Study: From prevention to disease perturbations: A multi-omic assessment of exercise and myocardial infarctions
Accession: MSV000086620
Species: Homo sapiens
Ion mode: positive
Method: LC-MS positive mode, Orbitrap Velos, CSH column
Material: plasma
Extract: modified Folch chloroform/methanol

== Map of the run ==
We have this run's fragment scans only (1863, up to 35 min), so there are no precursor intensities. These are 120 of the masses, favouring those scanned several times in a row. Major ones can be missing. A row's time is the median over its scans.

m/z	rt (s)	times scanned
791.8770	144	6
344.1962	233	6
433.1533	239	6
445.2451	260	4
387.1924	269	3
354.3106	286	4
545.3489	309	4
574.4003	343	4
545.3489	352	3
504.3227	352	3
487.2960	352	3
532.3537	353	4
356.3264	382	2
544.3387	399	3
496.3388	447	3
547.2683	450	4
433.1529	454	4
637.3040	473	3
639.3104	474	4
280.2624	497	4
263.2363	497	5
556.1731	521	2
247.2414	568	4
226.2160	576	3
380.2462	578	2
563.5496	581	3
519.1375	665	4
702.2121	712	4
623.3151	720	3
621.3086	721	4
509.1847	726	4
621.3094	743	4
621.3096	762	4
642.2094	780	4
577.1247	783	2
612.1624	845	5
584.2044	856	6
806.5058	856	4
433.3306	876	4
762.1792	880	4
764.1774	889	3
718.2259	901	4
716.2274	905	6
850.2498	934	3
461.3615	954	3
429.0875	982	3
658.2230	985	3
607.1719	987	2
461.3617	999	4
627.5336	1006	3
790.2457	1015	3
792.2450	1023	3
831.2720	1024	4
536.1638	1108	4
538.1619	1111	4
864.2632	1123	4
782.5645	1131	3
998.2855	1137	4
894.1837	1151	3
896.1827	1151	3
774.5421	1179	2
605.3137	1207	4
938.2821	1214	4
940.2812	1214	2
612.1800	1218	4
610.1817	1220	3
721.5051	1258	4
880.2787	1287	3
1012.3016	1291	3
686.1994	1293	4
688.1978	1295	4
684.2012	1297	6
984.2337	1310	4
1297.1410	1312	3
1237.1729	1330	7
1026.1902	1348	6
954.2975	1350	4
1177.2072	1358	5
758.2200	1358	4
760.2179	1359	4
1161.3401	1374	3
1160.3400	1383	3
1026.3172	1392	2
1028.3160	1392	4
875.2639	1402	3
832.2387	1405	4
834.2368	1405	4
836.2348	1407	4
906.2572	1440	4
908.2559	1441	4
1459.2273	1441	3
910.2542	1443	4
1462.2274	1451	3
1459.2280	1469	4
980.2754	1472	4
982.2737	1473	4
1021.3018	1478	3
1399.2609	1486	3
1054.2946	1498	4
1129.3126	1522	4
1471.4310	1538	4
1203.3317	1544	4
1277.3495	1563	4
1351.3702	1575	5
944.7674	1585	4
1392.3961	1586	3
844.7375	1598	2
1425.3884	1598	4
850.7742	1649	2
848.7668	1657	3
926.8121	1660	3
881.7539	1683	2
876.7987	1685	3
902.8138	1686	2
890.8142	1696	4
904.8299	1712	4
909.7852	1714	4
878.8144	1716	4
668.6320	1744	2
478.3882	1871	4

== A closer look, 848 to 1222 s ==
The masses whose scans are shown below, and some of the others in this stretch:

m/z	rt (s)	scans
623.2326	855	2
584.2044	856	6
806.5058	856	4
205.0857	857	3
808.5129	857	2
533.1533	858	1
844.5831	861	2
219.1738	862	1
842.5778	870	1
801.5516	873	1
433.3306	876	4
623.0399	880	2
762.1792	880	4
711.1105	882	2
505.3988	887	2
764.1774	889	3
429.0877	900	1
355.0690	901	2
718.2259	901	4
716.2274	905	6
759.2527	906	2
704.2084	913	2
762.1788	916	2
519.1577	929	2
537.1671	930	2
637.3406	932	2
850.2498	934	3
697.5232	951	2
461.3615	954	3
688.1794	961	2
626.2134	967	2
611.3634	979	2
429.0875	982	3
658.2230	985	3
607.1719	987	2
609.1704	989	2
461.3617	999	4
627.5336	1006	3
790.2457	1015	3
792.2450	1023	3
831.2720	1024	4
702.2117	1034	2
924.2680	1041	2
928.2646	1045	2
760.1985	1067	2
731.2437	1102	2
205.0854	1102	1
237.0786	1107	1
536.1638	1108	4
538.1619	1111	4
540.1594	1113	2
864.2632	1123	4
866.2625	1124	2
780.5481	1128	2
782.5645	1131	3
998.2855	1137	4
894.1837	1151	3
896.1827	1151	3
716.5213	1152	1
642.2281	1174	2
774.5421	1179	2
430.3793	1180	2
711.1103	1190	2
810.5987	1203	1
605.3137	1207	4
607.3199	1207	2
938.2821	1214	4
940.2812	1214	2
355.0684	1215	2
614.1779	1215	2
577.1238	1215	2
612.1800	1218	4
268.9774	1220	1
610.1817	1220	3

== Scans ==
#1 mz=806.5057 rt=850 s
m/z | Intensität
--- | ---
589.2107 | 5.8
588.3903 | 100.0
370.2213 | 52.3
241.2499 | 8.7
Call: C48H69N3NaO6+; most likely C48H69N3O6 as [M+Na]+. No structure assigned. (p = 0.75). Class: Benzene and substituted derivatives. This scan alone may not settle the call.
Fragment ions:
- 588.3903 = C38H51N3NaO+

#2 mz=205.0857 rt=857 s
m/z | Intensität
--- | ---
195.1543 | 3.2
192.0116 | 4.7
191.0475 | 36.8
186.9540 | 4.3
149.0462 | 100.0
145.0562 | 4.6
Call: Tentative composition C12H13O3+. This scan alone may not settle the call. Some main peaks are unassigned, so the spectrum may be mixed.

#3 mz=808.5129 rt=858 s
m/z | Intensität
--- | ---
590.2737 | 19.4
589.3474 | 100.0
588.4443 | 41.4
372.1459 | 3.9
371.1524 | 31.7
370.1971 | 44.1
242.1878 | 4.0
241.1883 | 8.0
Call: Tentative composition C48H69N3NaO6+. The selected precursor is its M+2 isotope peak. (p = 0.63)

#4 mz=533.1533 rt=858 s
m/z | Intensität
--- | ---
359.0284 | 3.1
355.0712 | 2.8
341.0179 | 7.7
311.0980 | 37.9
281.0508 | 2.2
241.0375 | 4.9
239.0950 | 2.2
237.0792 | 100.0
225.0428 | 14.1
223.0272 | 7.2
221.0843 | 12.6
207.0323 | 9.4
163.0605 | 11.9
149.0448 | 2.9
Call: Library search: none. Ranked ion formulas (unconfirmed): C20H29N4O11S+, score 0.24.

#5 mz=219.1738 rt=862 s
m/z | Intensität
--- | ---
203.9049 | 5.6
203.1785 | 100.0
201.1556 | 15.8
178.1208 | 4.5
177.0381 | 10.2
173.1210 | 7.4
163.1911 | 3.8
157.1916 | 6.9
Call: Tentative composition C15H23O+.

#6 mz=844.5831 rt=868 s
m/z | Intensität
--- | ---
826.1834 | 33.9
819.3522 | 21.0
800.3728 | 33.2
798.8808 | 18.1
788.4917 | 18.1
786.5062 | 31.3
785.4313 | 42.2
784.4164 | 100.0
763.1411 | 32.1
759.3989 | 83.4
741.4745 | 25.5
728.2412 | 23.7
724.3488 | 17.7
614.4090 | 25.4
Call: Tentative composition C49H83NO8P+. This scan alone may not settle the call. Some main peaks are unassigned, so the spectrum may be mixed.

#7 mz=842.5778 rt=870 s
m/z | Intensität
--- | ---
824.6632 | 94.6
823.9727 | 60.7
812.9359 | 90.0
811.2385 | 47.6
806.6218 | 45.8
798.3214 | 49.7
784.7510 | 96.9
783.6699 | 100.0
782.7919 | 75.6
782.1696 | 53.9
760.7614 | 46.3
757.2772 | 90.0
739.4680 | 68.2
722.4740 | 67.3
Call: Tentative composition C50H76N5O6+. This ion alone may not settle the call. Some main peaks are unassigned, so the spectrum may be mixed.

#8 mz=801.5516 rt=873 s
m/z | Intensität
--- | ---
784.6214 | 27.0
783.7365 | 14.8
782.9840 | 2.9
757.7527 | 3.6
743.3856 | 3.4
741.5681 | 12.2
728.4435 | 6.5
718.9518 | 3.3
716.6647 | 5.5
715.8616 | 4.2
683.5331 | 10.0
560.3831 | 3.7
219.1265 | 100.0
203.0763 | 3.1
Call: Tentative composition C48H73N4O6+. This scan alone may not settle the call.

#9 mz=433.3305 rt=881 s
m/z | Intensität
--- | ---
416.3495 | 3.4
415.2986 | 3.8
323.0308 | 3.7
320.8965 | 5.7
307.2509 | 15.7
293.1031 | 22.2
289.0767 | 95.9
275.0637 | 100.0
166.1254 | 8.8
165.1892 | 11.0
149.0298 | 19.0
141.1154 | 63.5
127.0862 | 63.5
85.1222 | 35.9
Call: Tentative composition C27H45O4+. This scan alone may not settle the call. Some main peaks are unassigned, so the spectrum may be mixed.

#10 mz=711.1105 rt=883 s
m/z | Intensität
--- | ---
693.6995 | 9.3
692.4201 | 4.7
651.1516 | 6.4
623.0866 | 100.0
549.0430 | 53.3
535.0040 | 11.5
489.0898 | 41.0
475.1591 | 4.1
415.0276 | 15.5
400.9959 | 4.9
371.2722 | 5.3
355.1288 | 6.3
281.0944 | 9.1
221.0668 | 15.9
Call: Reads as siloxane background ion. This scan alone may not settle the call. (p = 0.93)

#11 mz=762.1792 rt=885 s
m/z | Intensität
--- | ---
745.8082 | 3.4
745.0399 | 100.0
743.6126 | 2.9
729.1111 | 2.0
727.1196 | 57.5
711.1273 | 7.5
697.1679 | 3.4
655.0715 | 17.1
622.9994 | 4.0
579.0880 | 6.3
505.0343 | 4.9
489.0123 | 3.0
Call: Reads as siloxane background ion. This scan alone may not settle the call. (p = 0.93)

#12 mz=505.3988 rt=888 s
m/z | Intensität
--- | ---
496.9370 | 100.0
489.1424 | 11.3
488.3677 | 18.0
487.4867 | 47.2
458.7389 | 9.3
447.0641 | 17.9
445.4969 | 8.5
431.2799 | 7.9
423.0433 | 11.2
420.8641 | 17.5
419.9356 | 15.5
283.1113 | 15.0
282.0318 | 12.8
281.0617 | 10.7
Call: Tentative composition C30H53N2O4+. This scan alone may not settle the call.

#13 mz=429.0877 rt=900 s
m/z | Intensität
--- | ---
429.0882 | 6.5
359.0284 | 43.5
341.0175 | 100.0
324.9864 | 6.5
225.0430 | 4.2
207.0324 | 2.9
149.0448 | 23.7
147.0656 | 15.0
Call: Reads as siloxane background ion. (p = 0.95)

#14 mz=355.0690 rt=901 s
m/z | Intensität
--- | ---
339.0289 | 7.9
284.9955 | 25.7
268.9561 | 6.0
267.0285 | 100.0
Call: Reads as siloxane background ion. This scan alone may not settle the call. (p = 0.93)

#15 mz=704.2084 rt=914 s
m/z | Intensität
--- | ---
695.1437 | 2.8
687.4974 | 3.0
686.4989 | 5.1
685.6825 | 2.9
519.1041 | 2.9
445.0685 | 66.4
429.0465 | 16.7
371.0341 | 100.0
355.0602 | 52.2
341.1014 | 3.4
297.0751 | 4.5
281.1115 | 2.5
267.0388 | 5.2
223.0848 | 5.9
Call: Reads as siloxane background ion. This scan alone may not settle the call. (p = 0.93)

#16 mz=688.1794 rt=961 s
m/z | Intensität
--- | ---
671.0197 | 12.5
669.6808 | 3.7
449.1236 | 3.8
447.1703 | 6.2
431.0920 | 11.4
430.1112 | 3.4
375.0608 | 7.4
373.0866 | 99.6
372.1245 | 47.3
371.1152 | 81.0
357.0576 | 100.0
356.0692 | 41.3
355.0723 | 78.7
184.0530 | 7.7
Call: Reads as siloxane background ion. This scan alone may not settle the call. (p = 0.93)

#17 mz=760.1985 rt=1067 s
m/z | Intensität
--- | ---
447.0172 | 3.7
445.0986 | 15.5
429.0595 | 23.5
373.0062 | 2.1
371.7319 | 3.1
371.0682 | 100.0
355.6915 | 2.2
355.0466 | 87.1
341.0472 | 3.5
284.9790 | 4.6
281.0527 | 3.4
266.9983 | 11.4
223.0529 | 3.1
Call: Reads as siloxane background ion. This scan alone may not settle the call. (p = 0.93)

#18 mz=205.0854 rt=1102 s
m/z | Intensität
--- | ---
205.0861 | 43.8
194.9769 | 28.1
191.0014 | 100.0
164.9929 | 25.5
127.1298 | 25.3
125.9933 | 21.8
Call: Tentative composition C12H13O3+.

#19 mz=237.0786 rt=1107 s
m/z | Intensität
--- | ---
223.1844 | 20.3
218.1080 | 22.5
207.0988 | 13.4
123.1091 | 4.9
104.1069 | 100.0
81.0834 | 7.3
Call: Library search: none. Ranked ion formulas (unconfirmed): C12H14ClN2O+, score 0.21.

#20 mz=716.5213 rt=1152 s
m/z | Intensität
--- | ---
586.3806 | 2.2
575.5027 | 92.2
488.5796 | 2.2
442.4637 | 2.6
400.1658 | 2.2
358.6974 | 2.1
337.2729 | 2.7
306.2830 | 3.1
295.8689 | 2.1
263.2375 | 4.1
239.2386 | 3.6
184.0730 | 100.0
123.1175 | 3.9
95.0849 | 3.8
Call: Ion formula C39H75NO8P+; adduct and structure open. (p = 1.00). Class: Glycerophospholipids.
Fragment ions:
- 575.5027 = C37H67O4+ (loss of C2H8NO4P)
- 263.2375 = C18H31O+
- 184.0730 = C5H15NO4P+

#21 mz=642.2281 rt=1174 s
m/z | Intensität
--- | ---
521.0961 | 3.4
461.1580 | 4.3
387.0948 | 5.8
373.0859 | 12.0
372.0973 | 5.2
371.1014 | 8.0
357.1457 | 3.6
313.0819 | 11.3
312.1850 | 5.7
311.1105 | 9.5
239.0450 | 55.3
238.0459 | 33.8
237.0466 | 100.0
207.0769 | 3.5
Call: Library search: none. Ranked ion formulas (unconfirmed): C31H36N3O12+, score 0.09.

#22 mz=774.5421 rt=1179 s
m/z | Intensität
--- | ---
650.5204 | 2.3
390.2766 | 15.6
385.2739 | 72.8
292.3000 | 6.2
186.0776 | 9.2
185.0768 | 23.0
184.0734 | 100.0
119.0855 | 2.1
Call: Ion formula C45H77NO7P+; adduct and structure open. (p = 0.99). Class: Glycerophospholipids.
Fragment ions:
- 390.2766 = C20H41NO4P+
- 385.2739 = C25H37O3+
- 292.3000 = C20H38N+
- 184.0734 = C5H15NO4P+

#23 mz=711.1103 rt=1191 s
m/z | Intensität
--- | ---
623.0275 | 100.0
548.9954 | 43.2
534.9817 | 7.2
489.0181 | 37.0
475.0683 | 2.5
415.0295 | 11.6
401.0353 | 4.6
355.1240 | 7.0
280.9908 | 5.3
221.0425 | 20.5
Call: Reads as siloxane background ion. This scan alone may not settle the call. (p = 0.93)

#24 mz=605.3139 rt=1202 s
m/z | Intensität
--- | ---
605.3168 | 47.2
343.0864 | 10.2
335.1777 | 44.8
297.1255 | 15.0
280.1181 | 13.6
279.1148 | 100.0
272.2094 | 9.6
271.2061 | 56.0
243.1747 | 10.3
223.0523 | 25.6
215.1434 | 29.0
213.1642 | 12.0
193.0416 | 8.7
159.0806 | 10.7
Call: Formula C33H50O6P2, ion [M+H]+. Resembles Bis (2,4-di-tert-butylphenyl) pentaerythritol diphosphite (CC(C)(C)c1ccc(OP2OCC3(CO2)COP(Oc2ccc(C(C)(C)C)cc2C(C)(C)C)OC3)c(C(C)(C)C)c1) but not peak for peak; possibly an isomer.
Fragment ions:
- 605.3168 = C33H51O6P2+ precursor
- 335.1777 = C19H28O3P+
- 279.1148 = C15H20O3P+
- 271.2061 = C19H27O+
- 243.1747 = C17H23O+
- 223.0523 = C11H12O3P+
- 215.1434 = C15H19O+
- 213.1642 = C16H21+
- 159.0806 = C11H11O+

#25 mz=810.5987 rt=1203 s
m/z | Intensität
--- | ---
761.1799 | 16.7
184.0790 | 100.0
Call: Ion formula C46H85NO8P+; adduct and structure open. Some main peaks are unassigned, so the spectrum may be mixed.

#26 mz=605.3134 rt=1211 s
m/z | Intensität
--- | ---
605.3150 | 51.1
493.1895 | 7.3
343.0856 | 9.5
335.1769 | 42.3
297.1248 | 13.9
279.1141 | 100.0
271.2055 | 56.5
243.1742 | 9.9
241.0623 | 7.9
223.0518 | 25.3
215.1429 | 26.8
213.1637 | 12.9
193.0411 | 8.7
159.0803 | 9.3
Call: [M+H]+ of Bis (2,4-di-tert-butylphenyl) pentaerythritol diphosphite (C33H50O6P2); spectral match. CC(C)(C)c1ccc(OP2OCC3(CO2)COP(Oc2ccc(C(C)(C)C)cc2C(C)(C)C)OC3)c(C(C)(C)C)c1.
Fragment ions:
- 605.3150 = C33H51O6P2+ precursor
- 335.1769 = C19H28O3P+
- 279.1141 = C15H20O3P+
- 271.2055 = C19H27O+
- 243.1742 = C17H23O+
- 223.0518 = C11H12O3P+
- 215.1429 = C15H19O+
- 213.1637 = C16H21+
- 159.0803 = C11H11O+

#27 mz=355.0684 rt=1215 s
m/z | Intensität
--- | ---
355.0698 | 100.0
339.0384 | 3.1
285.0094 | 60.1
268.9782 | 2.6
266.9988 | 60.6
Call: Reads as siloxane background ion. (p = 0.95)

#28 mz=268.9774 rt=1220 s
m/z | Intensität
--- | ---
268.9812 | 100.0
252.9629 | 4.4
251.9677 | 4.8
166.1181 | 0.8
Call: Reads as inorganic or metal-containing ion. (p = 0.80)

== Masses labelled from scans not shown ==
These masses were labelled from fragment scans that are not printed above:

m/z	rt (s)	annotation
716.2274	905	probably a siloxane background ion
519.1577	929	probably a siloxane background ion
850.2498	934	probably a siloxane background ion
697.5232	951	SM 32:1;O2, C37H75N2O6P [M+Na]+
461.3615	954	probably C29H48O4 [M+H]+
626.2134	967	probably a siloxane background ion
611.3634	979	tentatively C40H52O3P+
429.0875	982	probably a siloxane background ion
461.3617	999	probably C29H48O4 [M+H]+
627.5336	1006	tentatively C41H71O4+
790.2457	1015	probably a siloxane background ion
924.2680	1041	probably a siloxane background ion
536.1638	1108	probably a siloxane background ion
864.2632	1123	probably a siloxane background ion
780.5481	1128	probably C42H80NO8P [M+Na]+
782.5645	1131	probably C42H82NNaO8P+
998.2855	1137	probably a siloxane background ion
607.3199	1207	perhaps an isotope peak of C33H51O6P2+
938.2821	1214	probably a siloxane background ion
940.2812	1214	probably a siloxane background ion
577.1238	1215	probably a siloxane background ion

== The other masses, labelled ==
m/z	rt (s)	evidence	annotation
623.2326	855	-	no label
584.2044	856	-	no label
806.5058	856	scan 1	probably C48H69N3O6 [M+Na]+
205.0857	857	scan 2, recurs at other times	tentatively C12H13O3+ (the spectrum may be mixed) (perhaps background, or a peak's tail)
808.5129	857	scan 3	perhaps an isotope peak of C48H69N3NaO6+
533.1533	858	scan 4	no label
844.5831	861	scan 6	tentatively C49H83NO8P+ (the spectrum may be mixed)
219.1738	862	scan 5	tentatively C15H23O+
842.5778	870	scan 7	tentatively C50H76N5O6+ (the spectrum may be mixed)
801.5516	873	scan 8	tentatively C48H73N4O6+
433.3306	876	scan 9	tentatively C27H45O4+ (the spectrum may be mixed)
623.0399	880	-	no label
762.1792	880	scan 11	probably a siloxane background ion
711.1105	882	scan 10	probably a siloxane background ion
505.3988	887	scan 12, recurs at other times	tentatively C30H53N2O4+ (perhaps background, or a peak's tail)
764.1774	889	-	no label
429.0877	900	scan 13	probably a siloxane background ion
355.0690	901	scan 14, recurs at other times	probably a siloxane background ion (perhaps background, or a peak's tail)
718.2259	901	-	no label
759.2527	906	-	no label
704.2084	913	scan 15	probably a siloxane background ion
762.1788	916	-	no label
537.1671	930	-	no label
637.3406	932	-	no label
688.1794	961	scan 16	probably a siloxane background ion
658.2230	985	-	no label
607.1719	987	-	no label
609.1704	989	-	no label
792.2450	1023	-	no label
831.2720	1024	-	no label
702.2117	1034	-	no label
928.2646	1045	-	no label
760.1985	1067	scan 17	probably a siloxane background ion
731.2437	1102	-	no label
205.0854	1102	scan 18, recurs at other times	tentatively C12H13O3+ (perhaps background, or a peak's tail)
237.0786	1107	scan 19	no label
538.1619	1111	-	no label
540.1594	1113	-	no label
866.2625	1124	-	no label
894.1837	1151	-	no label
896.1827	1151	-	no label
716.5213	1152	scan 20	C39H75NO8P+
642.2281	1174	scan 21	no label
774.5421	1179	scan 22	C45H77NO7P+
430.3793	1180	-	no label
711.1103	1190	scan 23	probably a siloxane background ion
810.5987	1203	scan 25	probably C46H85NO8P+ (the spectrum may be mixed)
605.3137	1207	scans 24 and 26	putatively Bis (2,4-di-tert-butylphenyl) pentaerythritol diphosphite, C33H50O6P2 [M+H]+, usually a lab contaminant
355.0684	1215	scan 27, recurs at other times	probably a siloxane background ion (perhaps background, or a peak's tail)
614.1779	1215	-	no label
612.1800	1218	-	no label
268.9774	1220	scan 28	probably an inorganic or metal-containing ion
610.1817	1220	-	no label